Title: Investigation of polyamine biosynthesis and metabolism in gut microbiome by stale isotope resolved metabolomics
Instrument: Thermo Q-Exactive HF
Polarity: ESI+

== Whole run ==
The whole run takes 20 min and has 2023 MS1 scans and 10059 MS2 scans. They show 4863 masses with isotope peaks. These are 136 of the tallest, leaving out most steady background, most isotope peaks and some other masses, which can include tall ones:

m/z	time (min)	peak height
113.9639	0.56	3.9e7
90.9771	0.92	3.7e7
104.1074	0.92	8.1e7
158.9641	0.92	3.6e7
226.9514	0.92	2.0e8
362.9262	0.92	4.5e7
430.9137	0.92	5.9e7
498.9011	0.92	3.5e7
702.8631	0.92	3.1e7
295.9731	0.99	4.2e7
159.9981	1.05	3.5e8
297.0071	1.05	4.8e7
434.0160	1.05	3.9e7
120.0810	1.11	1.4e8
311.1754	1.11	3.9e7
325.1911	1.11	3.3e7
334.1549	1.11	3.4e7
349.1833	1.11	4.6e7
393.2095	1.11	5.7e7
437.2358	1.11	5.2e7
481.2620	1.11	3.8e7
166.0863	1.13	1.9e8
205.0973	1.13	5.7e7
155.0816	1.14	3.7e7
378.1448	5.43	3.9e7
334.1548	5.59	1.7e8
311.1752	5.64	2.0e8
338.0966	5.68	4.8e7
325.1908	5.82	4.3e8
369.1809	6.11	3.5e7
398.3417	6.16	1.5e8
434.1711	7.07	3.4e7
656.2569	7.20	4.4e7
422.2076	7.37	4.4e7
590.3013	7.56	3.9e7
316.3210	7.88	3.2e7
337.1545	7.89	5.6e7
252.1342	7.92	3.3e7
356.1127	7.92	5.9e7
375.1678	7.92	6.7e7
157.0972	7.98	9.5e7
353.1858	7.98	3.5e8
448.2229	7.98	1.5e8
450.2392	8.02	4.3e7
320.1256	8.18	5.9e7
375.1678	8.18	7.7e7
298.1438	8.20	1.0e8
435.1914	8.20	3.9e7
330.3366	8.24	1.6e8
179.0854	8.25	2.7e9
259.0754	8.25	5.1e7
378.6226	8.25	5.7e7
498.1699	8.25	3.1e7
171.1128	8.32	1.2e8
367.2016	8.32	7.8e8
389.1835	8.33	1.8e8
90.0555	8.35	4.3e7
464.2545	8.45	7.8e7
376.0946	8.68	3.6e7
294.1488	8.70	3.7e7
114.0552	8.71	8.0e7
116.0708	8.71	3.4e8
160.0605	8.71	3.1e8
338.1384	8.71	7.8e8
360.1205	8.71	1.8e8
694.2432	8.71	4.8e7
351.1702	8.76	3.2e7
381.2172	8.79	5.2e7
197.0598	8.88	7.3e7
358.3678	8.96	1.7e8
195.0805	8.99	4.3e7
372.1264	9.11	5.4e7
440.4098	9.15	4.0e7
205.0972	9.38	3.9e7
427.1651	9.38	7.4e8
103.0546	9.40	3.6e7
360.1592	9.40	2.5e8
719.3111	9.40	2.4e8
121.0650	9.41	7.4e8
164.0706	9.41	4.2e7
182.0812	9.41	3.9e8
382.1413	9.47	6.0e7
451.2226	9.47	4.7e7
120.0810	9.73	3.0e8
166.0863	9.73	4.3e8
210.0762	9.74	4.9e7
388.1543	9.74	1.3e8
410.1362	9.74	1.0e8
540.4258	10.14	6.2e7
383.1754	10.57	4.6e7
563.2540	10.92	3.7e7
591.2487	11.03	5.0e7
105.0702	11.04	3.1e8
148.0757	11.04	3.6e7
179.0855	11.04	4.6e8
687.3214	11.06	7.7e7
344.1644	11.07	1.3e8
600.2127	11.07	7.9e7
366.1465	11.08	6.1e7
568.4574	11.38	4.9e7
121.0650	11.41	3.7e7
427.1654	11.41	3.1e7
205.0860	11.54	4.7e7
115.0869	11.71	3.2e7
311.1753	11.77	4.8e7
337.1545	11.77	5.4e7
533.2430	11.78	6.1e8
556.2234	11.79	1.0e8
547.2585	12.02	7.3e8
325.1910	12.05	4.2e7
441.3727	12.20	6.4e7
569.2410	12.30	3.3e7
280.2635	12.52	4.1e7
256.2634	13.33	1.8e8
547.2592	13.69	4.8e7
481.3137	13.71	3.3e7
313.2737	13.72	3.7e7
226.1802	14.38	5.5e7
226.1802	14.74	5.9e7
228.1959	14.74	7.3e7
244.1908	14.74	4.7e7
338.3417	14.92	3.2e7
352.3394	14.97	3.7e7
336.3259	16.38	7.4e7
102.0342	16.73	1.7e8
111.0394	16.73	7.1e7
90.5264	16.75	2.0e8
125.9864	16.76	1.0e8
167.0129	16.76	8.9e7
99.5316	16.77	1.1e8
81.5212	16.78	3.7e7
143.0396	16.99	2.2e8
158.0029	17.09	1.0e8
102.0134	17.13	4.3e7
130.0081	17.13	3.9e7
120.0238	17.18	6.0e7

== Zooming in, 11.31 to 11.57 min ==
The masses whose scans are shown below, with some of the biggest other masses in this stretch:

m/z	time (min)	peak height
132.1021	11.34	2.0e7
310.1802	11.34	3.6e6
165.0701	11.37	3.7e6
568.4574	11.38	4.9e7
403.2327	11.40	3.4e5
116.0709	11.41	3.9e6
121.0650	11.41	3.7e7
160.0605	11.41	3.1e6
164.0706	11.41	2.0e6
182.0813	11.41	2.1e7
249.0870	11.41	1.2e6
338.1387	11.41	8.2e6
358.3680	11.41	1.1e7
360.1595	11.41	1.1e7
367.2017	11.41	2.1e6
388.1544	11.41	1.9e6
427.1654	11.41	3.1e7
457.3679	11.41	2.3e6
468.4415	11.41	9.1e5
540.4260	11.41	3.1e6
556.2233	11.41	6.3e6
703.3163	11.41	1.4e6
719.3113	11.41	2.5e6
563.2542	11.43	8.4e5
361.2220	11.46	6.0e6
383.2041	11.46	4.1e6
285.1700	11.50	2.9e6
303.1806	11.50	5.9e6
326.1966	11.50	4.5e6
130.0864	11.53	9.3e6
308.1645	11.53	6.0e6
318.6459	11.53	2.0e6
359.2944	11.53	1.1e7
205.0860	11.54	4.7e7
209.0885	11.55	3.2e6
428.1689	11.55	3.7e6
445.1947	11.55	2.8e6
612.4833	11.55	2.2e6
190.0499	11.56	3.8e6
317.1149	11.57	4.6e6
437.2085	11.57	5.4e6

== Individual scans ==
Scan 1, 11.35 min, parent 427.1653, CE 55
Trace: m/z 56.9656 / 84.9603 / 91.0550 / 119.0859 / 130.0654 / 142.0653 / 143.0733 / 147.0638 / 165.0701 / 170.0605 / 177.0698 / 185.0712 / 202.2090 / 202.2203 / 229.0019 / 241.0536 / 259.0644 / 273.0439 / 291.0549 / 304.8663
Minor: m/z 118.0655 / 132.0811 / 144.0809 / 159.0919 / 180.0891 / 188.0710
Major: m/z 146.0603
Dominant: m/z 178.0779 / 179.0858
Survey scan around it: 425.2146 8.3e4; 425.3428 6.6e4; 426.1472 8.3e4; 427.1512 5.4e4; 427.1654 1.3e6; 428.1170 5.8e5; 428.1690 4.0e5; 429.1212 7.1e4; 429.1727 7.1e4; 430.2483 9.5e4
[M+H]+ of C26H22N2O4; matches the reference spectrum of O=C(NC(Cc1c[nH]c2ccccc12)C(=O)O)OCC1c2ccccc2-c2ccccc21.
Annotated peaks: 118.0655: C8H8N+ from *c1c[nH]c2ccccc12; 130.0654: C9H8N+ indolylmethyl (quinolinium); 132.0811: C9H10N+ from *Cc1c[nH]c2ccccc12; 142.0653: C10H8N+; 144.0809: C10H10N+; 146.0603: C9H8NO+; 159.0919: C10H11N2+ tryptophan immonium; 170.0605: C11H8NO+; 178.0779: C14H10+•; 179.0858: C14H11+ from *CC1c2ccccc2-c2ccccc21; 185.0712: C11H9N2O+; 188.0710: C11H10NO2+ from *C(Cc1c[nH]c2ccccc12)C(=O)O

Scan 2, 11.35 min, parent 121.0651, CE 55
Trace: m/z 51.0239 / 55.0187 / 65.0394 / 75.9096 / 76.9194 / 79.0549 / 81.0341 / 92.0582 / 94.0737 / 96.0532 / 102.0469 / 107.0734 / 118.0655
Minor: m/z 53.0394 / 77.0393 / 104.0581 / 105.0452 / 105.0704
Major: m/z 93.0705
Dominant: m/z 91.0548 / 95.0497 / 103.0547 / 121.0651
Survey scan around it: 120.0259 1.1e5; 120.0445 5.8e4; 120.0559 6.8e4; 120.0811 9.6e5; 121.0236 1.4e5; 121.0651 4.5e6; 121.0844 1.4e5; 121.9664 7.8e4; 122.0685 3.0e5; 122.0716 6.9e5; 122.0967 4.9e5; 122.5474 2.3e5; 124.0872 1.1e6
Composition C8H9O+; not identified further. Possibly formed in the source. (p = 1.00).
Annotated peaks: 53.0394: C4H5+ loss of C4H4O; 77.0393: C6H5+ loss of C2H4O; 91.0548: C7H7+ loss of CH2O; 93.0705: C7H9+ loss of CO; 95.0497: C6H7O+ loss of C2H2; 103.0547: C8H7+ loss of H2O; 121.0651: C8H9O+ (precursor)

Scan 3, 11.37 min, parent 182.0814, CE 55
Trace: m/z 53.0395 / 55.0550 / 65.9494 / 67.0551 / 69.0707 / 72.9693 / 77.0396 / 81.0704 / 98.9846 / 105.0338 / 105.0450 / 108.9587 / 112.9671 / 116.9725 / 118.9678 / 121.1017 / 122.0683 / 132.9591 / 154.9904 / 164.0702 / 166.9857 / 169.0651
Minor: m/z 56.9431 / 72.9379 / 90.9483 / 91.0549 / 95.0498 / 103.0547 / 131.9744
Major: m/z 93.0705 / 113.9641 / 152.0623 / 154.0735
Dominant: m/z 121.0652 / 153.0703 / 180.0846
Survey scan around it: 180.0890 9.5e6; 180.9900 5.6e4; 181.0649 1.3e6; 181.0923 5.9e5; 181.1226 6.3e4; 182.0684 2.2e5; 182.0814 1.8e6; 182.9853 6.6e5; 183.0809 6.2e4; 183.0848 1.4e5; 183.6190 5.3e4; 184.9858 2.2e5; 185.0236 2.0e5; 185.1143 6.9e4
Composition C9H12NO3+; not identified further.

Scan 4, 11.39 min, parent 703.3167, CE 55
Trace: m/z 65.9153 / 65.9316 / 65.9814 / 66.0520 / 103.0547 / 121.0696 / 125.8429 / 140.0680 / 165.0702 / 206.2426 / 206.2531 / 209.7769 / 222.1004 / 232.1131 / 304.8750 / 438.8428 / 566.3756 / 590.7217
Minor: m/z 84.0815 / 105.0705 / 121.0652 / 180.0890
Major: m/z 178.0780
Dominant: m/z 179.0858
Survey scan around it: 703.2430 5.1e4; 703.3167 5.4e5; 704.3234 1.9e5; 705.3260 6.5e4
Low-mass fragments fit 121.0652 C8H9O+, 105.0705 C8H9+, 84.0815 C5H10N+.

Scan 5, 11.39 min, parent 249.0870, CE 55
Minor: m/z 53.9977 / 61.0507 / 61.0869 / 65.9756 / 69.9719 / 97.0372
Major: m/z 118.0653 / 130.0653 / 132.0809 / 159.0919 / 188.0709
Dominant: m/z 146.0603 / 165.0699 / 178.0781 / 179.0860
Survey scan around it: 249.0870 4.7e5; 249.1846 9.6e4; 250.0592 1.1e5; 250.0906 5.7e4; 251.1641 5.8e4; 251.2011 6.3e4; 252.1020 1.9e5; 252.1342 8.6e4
Best ion formula, uncertain: C12H13N2O4+. Much of the strong signal is not assigned to this ion.

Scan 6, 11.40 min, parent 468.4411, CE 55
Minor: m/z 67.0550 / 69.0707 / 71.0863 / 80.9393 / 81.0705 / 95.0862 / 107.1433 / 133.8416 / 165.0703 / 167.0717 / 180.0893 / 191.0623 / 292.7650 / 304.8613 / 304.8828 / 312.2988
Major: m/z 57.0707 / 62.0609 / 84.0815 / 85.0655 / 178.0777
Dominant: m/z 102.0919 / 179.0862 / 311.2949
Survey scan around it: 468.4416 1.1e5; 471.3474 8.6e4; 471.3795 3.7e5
Ion C29H58NO3+, likely [M+H]+ of C29H57NO3; structure open. (p = 0.73).
Annotated peaks: 57.0707: C4H9+; 62.0609: C2H8NO+; 67.0550: C5H7+; 69.0707: C5H9+; 71.0863: C5H11+; 81.0705: C6H9+; 84.0815: C5H10N+; 85.0655: C5H9O+; 95.0862: C7H11+; 102.0919: C5H12NO+; 311.2949: C20H39O2+

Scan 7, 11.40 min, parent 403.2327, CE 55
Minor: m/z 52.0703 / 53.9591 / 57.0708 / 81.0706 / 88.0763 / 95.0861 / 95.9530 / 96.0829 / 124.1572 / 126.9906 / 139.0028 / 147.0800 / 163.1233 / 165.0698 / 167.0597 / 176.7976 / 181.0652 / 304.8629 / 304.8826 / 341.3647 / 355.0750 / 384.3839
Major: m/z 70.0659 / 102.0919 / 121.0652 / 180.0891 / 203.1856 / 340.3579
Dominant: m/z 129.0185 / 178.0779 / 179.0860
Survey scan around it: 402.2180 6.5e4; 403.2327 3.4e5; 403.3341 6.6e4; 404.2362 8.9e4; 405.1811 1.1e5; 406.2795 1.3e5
Low-mass fragments fit 163.1233 C10H15N2+, 129.0185 C5H5O4+, 121.0652 C8H9O+, 102.0919 C5H12NO+, 95.0861 C7H11+, 88.0763 C4H10NO+, 81.0706 C6H9+.

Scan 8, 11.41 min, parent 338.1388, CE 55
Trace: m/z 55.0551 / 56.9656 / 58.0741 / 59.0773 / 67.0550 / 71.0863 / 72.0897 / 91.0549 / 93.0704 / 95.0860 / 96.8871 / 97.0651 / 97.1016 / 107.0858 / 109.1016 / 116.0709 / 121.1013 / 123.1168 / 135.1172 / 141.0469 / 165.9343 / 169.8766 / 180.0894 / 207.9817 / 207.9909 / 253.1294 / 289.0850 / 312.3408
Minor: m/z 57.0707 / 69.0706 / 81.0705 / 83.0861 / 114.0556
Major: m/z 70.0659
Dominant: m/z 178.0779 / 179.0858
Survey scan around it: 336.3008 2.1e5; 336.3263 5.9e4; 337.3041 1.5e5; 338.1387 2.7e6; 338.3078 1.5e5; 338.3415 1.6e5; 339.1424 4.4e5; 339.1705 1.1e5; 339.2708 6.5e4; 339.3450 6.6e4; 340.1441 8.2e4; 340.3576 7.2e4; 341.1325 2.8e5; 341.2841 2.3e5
Composition C20H20NO4+; not identified further. (p = 1.00). Class: Fluorenes.
Annotated peaks: 55.0551: C4H7+; 57.0707: C4H9+; 67.0550: C5H7+; 69.0706: C5H9+; 70.0659: C4H8N+; 71.0863: C5H11+; 81.0705: C6H9+; 83.0861: C6H11+; 95.0860: C7H11+; 97.1016: C7H13+; 114.0556: C5H8NO2+; 178.0779: C14H10+•; 179.0858: C14H11+

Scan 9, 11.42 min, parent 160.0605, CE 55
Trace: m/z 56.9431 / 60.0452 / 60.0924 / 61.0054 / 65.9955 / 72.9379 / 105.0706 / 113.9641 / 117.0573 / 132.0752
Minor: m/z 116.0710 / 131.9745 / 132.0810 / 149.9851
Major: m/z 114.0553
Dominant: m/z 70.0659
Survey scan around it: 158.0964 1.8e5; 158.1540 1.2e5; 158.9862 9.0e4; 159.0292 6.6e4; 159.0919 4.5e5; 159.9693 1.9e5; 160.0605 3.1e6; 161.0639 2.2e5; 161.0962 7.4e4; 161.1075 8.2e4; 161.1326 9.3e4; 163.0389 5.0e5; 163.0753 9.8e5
Best ion formula, uncertain: C6H10NO4+. The call may need more than this one scan. (p = 0.84).
Chance of each structure for C6H9NO4 [M+H]+: pyrrolidine-1,2-dicarboxylic acid, O=C(O)C1CCCN1C(=O)O: 40%; something else: 60%
Annotated peaks: 70.0659: C4H8N+ loss of C2H2O4; 114.0553: C5H8NO2+ loss of CH2O2; 116.0710: C5H10NO2+ loss of CO2

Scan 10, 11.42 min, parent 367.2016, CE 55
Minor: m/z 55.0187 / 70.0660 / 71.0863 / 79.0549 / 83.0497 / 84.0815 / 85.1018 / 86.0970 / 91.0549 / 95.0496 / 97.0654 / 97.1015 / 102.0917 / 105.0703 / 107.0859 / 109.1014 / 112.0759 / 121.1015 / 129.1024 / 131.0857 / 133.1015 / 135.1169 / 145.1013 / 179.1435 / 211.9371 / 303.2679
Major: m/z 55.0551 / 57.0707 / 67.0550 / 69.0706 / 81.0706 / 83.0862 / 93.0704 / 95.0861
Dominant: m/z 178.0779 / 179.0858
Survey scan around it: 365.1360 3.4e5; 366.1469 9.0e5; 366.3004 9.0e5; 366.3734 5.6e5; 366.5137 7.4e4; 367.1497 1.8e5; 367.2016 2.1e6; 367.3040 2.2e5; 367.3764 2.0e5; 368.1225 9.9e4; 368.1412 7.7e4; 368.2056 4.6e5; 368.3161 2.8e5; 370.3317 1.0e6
Ion C22H27N2O3+, likely [M+H]+ of C22H26N2O3; structure open. (p = 0.75).
Chance of each structure for C22H26N2O3 [M+H]+: CC(=O)NCCCCCNC(=O)OCC1c2ccccc2-c2ccccc21 (in silico): 12%; something else: 88%
Annotated peaks: 55.0187: C3H3O+; 55.0551: C4H7+; 57.0707: C4H9+; 67.0550: C5H7+; 69.0706: C5H9+; 70.0660: C4H8N+; 71.0863: C5H11+; 79.0549: C6H7+; 81.0706: C6H9+; 83.0497: C5H7O+; 83.0862: C6H11+; 84.0815: C5H10N+; 85.1018: C6H13+; 86.0970: C5H12N+; 91.0549: C7H7+; 93.0704: C7H9+; 95.0496: C6H7O+; 95.0861: C7H11+; 97.0654: C6H9O+; 97.1015: C7H13+; 102.0917: C5H12NO+; 105.0703: C8H9+; 107.0859: C8H11+; 109.1014: C8H13+; 112.0759: C6H10NO+; 121.1015: C9H13+; 129.1024: C6H13N2O+; 131.0857: C10H11+; 133.1015: C10H13+; 135.1169: C10H15+; 145.1013: C11H13+; 178.0779: C14H10+•; 179.0858: C14H11+; 179.1435: C12H19O+

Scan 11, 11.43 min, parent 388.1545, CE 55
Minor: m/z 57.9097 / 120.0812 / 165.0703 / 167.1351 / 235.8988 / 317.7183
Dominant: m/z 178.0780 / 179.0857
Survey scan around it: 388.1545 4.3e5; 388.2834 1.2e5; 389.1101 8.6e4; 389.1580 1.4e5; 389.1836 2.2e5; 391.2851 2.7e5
Composition C24H22NO4+; not identified further. (p = 1.00).
Annotated peaks: 120.0812: C8H10N+; 165.0703: C13H9+; 178.0780: C14H10+•; 179.0857: C14H11+

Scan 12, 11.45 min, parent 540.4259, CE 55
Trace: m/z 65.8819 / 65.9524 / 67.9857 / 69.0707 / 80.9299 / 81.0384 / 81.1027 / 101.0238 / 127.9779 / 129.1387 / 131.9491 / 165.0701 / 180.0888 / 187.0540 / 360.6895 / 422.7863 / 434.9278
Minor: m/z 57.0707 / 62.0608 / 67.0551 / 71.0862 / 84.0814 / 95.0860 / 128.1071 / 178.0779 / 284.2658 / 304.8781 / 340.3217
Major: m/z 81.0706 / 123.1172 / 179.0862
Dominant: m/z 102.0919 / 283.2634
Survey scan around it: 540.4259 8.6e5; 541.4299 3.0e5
Composition C31H58NO6+; not identified further. (p = 0.97).
Annotated peaks: 57.0707: C4H9+; 62.0608: C2H8NO+; 67.0551: C5H7+; 69.0707: C5H9+; 71.0862: C5H11+; 81.0706: C6H9+; 84.0814: C5H10N+; 95.0860: C7H11+; 102.0919: C5H12NO+; 123.1172: C9H15+; 128.1071: C7H14NO+; 165.0701: C13H9+; 178.0779: C14H10+•; 179.0862: C14H11+; 283.2634: C18H35O2+; 340.3217: C21H42NO2+

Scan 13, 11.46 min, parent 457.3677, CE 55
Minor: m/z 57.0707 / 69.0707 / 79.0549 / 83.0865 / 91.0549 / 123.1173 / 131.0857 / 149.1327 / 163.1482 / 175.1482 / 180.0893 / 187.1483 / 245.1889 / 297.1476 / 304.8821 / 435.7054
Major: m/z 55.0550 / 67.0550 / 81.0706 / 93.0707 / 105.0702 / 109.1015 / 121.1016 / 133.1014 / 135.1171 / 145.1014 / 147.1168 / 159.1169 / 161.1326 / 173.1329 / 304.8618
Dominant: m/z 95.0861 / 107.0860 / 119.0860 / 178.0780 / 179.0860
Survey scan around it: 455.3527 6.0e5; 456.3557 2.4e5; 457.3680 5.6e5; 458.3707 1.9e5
Composition C30H49O3+; not identified further. (p = 1.00). Class: Prenol lipids.
Annotated peaks: 55.0550: C4H7+; 57.0707: C4H9+; 67.0550: C5H7+; 69.0707: C5H9+; 79.0549: C6H7+; 81.0706: C6H9+; 83.0865: C6H11+; 91.0549: C7H7+; 93.0707: C7H9+; 95.0861: C7H11+; 105.0702: C8H9+; 107.0860: C8H11+; 109.1015: C8H13+; 119.0860: C9H11+; 121.1016: C9H13+; 123.1173: C9H15+; 131.0857: C10H11+; 133.1014: C10H13+; 135.1171: C10H15+; 145.1014: C11H13+; 147.1168: C11H15+; 149.1327: C11H17+; 159.1169: C12H15+; 161.1326: C12H17+; 163.1482: C12H19+; 173.1329: C13H17+; 175.1482: C13H19+; 178.0780: C14H10+•; 179.0860: C14H11+; 187.1483: C14H19+

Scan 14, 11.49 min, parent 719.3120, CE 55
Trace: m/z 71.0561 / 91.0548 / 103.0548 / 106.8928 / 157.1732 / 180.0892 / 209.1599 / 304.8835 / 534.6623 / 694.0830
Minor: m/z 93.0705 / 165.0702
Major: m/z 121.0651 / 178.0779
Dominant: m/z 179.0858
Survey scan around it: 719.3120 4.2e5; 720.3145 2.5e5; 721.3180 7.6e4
Best ion formula, uncertain: C46H43N2O6+. (p = 0.50).
Chance of each structure for C23H21NO3 [2M+H]+: 9H-fluoren-9-ylmethyl N-[2-(4-hydroxyphenyl)ethyl]carbamate, O=C(NCCc1ccc(O)cc1)OCC1c2ccccc2-c2ccccc21 (in silico): 19%; something else: 81%
Annotated peaks: 93.0705: C7H9+; 121.0651: C8H9O+; 165.0702: C13H9+; 178.0779: C14H10+•; 179.0858: C14H11+

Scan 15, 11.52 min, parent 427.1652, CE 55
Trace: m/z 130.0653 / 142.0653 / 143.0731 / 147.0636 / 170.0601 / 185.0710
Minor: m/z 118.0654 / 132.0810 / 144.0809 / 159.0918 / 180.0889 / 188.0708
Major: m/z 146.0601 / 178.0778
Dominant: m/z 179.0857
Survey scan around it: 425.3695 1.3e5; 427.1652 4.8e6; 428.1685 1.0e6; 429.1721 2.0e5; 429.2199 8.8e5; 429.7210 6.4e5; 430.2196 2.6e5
[M+H]+ of C26H22N2O4; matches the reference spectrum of O=C(NC(Cc1c[nH]c2ccccc12)C(=O)O)OCC1c2ccccc2-c2ccccc21.
Annotated peaks: 118.0654: C8H8N+ from *c1c[nH]c2ccccc12; 130.0653: C9H8N+ indolylmethyl (quinolinium); 132.0810: C9H10N+ from *Cc1c[nH]c2ccccc12; 142.0653: C10H8N+; 144.0809: C10H10N+; 146.0601: C9H8NO+; 159.0918: C10H11N2+ tryptophan immonium; 170.0601: C11H8NO+; 178.0778: C14H10+•; 179.0857: C14H11+ from *CC1c2ccccc2-c2ccccc21; 185.0710: C11H9N2O+; 188.0708: C11H10NO2+ from *C(Cc1c[nH]c2ccccc12)C(=O)O

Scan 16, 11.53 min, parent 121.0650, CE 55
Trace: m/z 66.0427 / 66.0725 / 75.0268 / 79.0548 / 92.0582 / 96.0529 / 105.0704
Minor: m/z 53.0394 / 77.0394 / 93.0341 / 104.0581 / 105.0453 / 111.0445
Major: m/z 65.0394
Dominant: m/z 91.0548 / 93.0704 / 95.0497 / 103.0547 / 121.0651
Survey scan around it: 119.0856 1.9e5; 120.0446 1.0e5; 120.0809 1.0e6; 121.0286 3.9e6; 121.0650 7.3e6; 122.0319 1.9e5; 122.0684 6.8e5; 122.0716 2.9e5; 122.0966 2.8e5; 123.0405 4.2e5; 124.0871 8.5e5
Elutes with scan 3, which has this ion among its fragments, so it may be a piece formed before the scan. Going by this scan only: Composition C8H9O+; not identified further. (p = 1.00). Class: Benzene and substituted derivatives. Possibly formed in the source.
Annotated peaks: 53.0394: C4H5+ loss of C4H4O; 65.0394: C5H5+ loss of C3H4O; 77.0394: C6H5+ loss of C2H4O; 91.0548: C7H7+ loss of CH2O; 93.0341: C6H5O+ loss of C2H4; 93.0704: C7H9+ loss of CO; 95.0497: C6H7O+ loss of C2H2; 103.0547: C8H7+ loss of H2O; 121.0651: C8H9O+ (precursor)

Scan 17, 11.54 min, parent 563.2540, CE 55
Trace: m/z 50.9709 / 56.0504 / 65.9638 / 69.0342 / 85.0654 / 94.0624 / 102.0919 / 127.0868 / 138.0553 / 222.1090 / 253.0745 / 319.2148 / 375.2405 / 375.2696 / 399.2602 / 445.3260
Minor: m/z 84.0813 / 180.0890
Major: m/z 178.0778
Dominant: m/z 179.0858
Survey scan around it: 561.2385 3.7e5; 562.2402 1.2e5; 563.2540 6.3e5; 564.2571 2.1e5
Best ion formula, uncertain: C35H35N2O5+. (p = 0.77). Class: Fluorenes.
Annotated peaks: 84.0813: C5H10N+; 178.0778: C14H10+•; 179.0858: C14H11+

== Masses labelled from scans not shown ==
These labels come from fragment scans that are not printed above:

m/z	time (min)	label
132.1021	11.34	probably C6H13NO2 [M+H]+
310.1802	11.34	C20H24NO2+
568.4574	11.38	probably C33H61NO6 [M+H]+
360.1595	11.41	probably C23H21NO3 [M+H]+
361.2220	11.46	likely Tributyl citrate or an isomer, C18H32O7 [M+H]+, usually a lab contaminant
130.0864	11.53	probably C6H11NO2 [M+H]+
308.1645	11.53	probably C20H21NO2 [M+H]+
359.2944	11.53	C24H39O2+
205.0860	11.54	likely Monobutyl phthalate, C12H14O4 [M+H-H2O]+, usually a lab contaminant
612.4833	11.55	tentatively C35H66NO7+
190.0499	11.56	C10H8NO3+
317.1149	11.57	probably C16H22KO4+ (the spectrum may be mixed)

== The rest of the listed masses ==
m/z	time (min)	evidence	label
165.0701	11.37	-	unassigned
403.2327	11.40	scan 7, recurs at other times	unassigned (perhaps background, or a peak's tail)
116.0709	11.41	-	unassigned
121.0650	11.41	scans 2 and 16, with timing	C8H9O+, probably an in-source fragment of the molecule that gives 182.0813 (C9H12NO3+)
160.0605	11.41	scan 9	tentatively C6H10NO4+
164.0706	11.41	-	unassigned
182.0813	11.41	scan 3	probably C9H12NO3+
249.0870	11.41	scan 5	tentatively C12H13N2O4+ (the spectrum may be mixed)
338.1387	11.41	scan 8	C20H20NO4+
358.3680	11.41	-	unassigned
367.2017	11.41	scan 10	probably C22H26N2O3 [M+H]+
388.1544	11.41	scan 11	C24H22NO4+
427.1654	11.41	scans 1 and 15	putatively O=C(NC(Cc1c[nH]c2ccccc12)C(=O)O)OCC1c2ccccc2-c2ccccc21, C26H22N2O4 [M+H]+
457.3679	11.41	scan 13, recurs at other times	C30H49O3+ (perhaps background, or a peak's tail)
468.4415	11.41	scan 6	probably C29H57NO3 [M+H]+
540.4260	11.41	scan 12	C31H58NO6+
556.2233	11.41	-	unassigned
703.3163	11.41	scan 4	unassigned
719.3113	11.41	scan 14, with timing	probably [2M+H]+ of the molecule that gives 360.1595 (C23H21NO3)
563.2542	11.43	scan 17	tentatively C35H35N2O5+
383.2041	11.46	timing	probably [M+Na]+ of the molecule that gives 361.2220 (likely Tributyl citrate or an isomer), usually a lab contaminant
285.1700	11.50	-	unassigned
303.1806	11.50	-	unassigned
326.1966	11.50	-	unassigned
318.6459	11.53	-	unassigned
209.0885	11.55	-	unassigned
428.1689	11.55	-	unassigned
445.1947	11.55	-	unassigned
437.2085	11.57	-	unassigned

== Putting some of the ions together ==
- At 11.41 min, 2 masses probably come from one molecule, C23H21NO3: 360.1595 [M+H]+ and 719.3113 [2M+H]+.
- At 11.46 min, 2 masses probably come from one molecule, likely Tributyl citrate or an isomer (C18H32O7), usually a lab contaminant: 361.2220 [M+H]+ and 383.2041 [M+Na]+.